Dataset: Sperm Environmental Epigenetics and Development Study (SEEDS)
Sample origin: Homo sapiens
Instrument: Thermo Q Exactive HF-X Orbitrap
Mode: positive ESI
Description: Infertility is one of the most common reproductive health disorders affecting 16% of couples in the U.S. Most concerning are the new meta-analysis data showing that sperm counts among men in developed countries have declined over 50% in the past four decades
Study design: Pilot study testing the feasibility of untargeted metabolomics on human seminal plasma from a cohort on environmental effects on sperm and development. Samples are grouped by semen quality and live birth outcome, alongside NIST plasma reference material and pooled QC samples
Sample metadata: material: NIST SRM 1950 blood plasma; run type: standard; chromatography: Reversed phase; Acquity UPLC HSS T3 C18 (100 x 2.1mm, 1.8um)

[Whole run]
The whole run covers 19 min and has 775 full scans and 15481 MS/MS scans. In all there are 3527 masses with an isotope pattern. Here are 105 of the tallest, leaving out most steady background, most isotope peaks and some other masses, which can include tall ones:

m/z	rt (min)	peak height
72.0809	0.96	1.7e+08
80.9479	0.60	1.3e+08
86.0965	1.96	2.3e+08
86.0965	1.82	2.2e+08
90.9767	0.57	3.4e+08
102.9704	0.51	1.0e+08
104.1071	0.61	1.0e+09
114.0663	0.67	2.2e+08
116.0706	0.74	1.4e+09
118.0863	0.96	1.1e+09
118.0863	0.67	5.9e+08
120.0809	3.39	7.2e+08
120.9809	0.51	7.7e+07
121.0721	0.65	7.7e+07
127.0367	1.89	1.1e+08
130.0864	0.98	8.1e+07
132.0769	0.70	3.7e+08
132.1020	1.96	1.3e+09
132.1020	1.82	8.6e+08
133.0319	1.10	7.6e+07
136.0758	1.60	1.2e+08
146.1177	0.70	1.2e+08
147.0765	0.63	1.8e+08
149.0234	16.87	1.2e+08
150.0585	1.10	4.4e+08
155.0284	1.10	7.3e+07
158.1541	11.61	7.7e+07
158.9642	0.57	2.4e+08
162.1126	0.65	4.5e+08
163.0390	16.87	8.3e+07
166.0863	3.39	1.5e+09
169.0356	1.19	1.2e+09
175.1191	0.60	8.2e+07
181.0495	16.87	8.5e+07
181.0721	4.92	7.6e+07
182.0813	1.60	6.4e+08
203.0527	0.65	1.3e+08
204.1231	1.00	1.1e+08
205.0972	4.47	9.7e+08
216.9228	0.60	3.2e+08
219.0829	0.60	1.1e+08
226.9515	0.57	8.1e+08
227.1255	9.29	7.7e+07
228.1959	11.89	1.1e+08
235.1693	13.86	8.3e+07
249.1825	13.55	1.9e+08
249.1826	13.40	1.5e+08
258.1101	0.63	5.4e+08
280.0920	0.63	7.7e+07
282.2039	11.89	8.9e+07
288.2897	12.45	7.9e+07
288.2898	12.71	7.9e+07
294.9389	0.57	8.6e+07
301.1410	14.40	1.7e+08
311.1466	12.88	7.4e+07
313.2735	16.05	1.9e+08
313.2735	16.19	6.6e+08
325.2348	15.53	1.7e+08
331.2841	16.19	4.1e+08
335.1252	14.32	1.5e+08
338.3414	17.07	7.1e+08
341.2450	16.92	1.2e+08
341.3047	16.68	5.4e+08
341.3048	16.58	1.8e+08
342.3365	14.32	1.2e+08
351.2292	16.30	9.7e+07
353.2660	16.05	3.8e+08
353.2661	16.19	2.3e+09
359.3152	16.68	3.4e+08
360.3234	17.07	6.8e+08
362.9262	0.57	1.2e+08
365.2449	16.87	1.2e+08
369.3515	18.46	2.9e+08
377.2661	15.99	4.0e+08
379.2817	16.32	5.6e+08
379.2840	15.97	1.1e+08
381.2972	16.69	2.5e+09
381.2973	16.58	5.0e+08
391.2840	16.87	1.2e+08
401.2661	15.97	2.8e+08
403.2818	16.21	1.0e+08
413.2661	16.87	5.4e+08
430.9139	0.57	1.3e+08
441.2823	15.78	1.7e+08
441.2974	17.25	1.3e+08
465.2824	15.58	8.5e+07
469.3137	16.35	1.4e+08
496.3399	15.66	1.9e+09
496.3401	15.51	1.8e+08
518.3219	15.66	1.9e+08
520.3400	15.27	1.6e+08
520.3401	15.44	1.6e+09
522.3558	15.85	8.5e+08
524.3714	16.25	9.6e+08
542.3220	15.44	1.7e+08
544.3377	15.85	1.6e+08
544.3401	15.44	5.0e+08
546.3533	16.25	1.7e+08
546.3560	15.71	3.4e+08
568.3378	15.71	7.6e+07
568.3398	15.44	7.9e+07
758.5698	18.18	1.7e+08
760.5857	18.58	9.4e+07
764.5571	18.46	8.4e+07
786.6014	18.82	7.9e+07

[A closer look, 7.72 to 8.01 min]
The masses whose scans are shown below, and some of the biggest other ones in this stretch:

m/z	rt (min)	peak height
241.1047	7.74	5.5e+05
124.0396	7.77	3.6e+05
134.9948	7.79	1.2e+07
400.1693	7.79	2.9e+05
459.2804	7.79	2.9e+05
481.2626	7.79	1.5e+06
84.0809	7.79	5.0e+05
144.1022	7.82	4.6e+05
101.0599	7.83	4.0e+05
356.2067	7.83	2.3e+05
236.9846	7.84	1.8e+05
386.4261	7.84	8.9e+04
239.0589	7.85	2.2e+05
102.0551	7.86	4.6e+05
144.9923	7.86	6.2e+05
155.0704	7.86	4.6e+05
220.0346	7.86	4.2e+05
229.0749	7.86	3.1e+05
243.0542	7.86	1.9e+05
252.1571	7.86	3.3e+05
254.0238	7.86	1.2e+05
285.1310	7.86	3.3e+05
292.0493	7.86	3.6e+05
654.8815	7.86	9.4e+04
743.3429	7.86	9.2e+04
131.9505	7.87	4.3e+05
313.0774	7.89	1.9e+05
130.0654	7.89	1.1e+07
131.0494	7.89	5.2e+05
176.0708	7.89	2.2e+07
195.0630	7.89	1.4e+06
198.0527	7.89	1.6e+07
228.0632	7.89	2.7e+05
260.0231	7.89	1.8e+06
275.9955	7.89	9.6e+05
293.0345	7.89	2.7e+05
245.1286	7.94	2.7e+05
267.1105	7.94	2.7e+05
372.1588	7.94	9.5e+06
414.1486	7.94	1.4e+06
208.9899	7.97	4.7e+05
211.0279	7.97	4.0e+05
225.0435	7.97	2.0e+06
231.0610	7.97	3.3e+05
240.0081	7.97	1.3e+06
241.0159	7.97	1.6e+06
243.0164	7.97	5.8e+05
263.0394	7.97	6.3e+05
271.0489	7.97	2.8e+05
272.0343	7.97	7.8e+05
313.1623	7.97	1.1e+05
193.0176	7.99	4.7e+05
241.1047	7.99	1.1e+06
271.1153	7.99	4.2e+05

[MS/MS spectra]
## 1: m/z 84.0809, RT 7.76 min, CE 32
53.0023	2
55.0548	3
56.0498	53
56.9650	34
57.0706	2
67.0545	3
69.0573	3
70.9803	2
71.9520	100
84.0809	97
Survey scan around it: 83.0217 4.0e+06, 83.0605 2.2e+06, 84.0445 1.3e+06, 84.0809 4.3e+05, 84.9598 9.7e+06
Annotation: Composition C5H10N+; not identified further. The spectrum may be mixed.

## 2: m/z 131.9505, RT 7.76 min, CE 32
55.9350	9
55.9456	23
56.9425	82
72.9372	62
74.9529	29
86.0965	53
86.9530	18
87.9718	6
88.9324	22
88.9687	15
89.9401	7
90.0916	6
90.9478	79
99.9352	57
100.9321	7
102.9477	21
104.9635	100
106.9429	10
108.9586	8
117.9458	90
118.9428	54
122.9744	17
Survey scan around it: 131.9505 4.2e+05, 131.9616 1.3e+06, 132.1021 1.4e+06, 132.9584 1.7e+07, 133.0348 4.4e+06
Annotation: Likely inorganic or metal-containing ion. The spectrum may be mixed.

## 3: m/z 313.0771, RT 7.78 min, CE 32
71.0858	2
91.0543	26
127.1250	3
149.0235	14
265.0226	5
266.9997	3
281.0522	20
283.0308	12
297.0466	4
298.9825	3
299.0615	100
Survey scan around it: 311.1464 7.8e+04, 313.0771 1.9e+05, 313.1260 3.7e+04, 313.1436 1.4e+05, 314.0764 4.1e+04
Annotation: Losses from the precursor: CH4O to 281.0522. Small ions: 91.0543 C7H7+. Often a marker: 91.0543 (benzyl or tropylium); isomers are possible. No formula scored well. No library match.

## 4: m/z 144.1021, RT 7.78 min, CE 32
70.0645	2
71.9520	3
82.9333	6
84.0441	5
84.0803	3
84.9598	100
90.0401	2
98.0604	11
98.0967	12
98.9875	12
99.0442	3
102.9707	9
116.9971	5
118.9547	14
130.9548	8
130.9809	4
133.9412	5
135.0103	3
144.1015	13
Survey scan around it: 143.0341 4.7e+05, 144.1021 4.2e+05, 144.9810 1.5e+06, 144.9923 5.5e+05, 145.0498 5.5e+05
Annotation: Composition C7H14NO2+; not identified further. May be an in-source fragment. Much of the strong signal is not assigned to this ion. The spectrum may be mixed.

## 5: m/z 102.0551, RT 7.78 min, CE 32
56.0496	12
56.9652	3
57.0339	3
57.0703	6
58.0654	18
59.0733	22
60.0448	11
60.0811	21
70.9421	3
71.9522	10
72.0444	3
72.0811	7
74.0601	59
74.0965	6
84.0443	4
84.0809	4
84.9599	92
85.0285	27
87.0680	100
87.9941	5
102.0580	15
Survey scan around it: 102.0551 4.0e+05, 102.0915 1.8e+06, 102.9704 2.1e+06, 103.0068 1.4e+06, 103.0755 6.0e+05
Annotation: C4H8NO2+; most likely C4H7NO2 as [M+H]+. No structure assigned. The spectrum may be mixed.

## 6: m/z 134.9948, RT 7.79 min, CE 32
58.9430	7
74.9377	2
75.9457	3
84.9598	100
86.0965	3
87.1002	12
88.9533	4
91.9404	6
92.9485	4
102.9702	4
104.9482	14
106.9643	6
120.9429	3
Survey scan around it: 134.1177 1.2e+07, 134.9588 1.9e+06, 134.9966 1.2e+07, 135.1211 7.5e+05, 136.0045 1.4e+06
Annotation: Likely inorganic or metal-containing ion.

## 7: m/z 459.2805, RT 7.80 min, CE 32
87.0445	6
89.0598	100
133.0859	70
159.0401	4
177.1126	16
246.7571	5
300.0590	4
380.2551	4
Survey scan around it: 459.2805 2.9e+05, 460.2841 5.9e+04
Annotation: C20H42O11, seen as [M+H]+; assigned to decaethylene glycol, OCCOCCOCCOCCOCCOCCOCCOCCOCCOCCO.
Annotated peaks: 87.0445: C4H7O2+ | 89.0598: C4H9O2+ (*CCOCCO) | 133.0859: C6H13O3+ (*CCOCCOCCO) | 177.1126: C8H17O4+ (*CCOCCOCCOCCO)
Candidates for C20H42O11 [M+H]+, with the chance of each: decaethylene glycol, OCCOCCOCCOCCOCCOCCOCCOCCOCCOCCO, p=91% | something else, p=9%

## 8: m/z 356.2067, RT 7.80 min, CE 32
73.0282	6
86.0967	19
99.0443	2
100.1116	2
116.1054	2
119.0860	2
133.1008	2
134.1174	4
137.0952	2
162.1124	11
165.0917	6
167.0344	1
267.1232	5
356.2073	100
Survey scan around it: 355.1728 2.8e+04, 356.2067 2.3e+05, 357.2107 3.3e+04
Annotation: Level 4: C18H30NO6+.
Annotated peaks: 73.0282: C3H5O2+ | 86.0967: C5H12N+ | 99.0443: C5H7O2+ | 100.1116: C6H14N+ | 119.0860: C9H11+ | 133.1008: C10H13+ | 134.1174: C6H16NO2+ | 137.0952: C9H13O+ | 162.1124: C7H16NO3+ (loss of C11H14O3) | 165.0917: C10H13O2+ (loss of C8H17NO4) | 167.0344: C8H7O4+ (loss of C10H23NO2) | 267.1232: C14H19O5+ (loss of C4H11NO) | 356.2073: precursor

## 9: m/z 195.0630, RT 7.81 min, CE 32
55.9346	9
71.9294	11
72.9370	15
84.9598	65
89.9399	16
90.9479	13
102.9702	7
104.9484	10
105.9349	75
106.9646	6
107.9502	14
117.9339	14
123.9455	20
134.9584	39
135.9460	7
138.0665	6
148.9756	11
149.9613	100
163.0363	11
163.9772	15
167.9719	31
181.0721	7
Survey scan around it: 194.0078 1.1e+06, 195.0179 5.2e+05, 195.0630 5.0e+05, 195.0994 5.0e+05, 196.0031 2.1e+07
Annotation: Likely inorganic or metal-containing ion. The spectrum may be mixed.

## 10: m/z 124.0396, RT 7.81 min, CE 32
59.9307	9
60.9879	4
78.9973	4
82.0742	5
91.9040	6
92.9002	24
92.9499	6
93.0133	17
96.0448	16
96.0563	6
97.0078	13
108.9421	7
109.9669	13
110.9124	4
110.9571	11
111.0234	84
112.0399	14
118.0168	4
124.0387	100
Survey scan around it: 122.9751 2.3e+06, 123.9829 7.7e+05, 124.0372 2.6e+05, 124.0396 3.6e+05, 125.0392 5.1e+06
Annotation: Tentative composition C6H6NO2+. This spectrum alone may not be enough to confirm it. The spectrum may be mixed.

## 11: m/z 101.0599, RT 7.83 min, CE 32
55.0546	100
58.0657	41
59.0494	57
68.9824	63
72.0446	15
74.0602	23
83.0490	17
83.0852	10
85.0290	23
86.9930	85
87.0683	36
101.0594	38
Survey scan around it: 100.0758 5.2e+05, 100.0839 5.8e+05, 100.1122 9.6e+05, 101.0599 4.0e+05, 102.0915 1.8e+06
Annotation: Tentatively Acetylacetone, CC(=O)CC(C)=O (C5H8O2, [M+H]+). The spectrum may be mixed.

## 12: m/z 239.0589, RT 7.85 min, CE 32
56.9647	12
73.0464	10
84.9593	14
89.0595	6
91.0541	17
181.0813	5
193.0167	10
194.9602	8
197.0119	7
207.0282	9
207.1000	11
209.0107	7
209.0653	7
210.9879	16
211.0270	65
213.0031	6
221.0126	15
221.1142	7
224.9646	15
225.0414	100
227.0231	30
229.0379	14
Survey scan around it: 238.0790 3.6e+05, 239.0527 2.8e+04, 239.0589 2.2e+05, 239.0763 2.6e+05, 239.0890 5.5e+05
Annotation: Likely calcium adduct ion: CaC11H14NONa+. The spectrum may be mixed.

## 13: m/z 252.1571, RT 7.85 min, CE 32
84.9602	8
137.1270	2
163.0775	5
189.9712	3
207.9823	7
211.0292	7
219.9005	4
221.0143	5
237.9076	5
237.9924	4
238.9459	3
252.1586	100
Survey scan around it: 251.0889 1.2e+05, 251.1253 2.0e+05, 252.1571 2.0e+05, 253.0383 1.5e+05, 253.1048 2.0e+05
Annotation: Composition C12H23NNaO3+; not identified further. This ion alone may not settle the call.

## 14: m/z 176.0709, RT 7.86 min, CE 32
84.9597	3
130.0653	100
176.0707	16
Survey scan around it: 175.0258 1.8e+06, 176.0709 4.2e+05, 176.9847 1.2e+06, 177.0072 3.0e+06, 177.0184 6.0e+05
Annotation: C10H10NO2+; most likely C10H9NO2 as [M+H]+. No structure assigned. Class: Indoles and derivatives.
Annotated peaks: 130.0653: C9H8N+ (loss of CH2O2) | 176.0707: precursor
Candidates for C10H9NO2 [M+H]+, with the chance of each: Indole-3-acetic acid, O=C(O)Cc1c[nH]c2ccccc12, p=37% | something else, p=63%

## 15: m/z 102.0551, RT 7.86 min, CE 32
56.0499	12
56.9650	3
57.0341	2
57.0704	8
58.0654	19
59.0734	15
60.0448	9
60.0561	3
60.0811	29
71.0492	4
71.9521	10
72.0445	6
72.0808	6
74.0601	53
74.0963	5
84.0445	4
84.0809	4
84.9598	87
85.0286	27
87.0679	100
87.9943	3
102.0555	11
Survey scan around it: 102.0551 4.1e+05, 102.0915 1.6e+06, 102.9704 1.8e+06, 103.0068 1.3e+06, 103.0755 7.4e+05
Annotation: C4H8NO2+; most likely C4H7NO2 as [M+H]+. No structure assigned. The spectrum may be mixed.

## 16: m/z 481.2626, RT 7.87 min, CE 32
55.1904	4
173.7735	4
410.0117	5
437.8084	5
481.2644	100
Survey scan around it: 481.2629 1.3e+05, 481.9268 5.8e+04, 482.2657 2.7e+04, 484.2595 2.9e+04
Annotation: Comes out with scan 7, and the two masses fit one molecule, C20H42O11, as [M+H]+ there and [M+Na]+ here. The ion is then C20H42NaO11+.

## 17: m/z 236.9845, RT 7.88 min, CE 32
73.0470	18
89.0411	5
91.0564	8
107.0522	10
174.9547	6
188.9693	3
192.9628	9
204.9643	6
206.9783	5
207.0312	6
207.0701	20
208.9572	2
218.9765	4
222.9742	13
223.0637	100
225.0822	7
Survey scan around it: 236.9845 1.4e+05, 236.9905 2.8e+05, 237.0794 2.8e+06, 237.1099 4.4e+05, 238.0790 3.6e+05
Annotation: Likely siloxane background ion. The spectrum may be mixed.

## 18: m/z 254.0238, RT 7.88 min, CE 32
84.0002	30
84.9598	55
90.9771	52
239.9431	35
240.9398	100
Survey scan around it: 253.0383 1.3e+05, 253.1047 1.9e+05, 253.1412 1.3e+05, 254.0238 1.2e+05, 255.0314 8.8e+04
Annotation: Likely inorganic or metal-containing ion.

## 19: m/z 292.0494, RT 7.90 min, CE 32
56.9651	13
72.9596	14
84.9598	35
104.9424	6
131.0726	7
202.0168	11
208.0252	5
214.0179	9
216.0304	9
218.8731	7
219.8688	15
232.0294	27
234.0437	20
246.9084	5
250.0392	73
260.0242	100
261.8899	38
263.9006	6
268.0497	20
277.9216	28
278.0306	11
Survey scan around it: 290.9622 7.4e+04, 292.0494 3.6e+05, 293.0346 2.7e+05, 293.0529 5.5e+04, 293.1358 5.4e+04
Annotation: Losses from the precursor: CH4O to 260.0242, C2H2O to 250.0392, C2H4O2 to 232.0294. No formula scored well. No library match.

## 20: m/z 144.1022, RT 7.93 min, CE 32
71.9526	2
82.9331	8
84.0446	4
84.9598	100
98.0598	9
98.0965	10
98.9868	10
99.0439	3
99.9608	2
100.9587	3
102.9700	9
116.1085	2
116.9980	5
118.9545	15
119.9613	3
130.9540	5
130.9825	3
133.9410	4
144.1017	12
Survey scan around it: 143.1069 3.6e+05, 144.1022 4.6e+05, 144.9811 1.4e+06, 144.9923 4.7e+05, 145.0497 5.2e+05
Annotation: Composition C7H14NO2+; not identified further. This scan alone may not settle the call. Much of the strong signal is not assigned to this ion. The spectrum may be mixed.

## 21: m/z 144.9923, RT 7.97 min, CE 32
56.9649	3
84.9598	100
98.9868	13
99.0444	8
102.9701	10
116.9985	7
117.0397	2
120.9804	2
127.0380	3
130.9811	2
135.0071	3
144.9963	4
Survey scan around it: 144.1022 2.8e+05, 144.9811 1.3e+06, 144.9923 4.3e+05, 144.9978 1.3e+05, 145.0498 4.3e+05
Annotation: Likely inorganic or metal-containing ion. The spectrum may be mixed.

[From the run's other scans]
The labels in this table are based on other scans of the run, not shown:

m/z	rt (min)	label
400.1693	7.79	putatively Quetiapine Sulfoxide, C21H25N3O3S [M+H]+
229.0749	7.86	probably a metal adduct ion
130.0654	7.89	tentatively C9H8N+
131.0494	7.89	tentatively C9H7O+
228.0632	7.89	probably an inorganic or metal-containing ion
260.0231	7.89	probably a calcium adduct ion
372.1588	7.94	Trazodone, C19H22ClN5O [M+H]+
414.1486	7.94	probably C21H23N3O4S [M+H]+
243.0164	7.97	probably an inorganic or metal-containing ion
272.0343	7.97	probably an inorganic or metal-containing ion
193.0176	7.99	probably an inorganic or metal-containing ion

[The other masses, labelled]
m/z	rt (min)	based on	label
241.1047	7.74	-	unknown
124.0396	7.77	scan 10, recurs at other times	tentatively C6H6NO2+ (the spectrum may be mixed) (perhaps background, or a peak's tail)
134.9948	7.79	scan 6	probably an inorganic or metal-containing ion
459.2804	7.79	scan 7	decaethylene glycol, C20H42O11 [M+H]+, usually a lab contaminant
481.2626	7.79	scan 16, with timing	probably [M+Na]+ of the molecule that gives 459.2804 (decaethylene glycol), usually a lab contaminant
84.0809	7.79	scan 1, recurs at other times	probably C5H10N+ (the spectrum may be mixed) (perhaps background, or a peak's tail)
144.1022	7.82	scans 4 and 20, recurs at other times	probably C7H14NO2+ (the spectrum may be mixed) (perhaps background, or a peak's tail)
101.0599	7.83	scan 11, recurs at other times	tentatively Acetylacetone, C5H8O2 [M+H]+ (the spectrum may be mixed) (perhaps background, or a peak's tail)
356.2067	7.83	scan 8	C18H30NO6+
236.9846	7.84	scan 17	probably a siloxane background ion
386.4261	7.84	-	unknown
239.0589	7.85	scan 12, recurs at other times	probably a calcium adduct ion (perhaps background, or a peak's tail)
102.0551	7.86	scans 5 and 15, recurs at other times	probably C4H7NO2 [M+H]+ (the spectrum may be mixed) (perhaps background, or a peak's tail)
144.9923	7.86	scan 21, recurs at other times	probably an inorganic or metal-containing ion (perhaps background, or a peak's tail)
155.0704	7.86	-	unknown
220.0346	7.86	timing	probably [M+2Na-H]+ of the molecule that gives 176.0708 (C10H9NO2)
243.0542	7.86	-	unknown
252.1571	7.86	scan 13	probably C12H23NNaO3+
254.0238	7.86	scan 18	probably an inorganic or metal-containing ion
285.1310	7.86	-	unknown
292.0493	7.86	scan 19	unknown
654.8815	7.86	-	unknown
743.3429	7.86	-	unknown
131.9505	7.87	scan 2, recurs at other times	probably an inorganic or metal-containing ion (perhaps background, or a peak's tail)
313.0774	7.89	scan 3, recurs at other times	unknown (perhaps background, or a peak's tail)
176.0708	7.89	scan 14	probably C10H9NO2 [M+H]+
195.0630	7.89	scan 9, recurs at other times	probably an inorganic or metal-containing ion (perhaps background, or a peak's tail)
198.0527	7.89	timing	probably [M+Na]+ of the molecule that gives 176.0708 (C10H9NO2)
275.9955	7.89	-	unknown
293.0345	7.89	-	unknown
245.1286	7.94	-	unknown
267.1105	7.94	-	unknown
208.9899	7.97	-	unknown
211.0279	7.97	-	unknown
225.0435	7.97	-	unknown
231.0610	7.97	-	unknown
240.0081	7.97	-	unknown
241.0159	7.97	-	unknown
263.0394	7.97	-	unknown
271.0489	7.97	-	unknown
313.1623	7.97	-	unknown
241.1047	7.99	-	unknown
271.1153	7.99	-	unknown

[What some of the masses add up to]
- At 7.79 min, 2 masses probably come from one molecule, decaethylene glycol (C20H42O11), usually a lab contaminant: 459.2804 [M+H]+ and 481.2626 [M+Na]+.
- At 7.89 min, 3 masses probably come from one molecule, C10H9NO2: 176.0708 [M+H]+, 198.0527 [M+Na]+ and 220.0346 [M+2Na-H]+.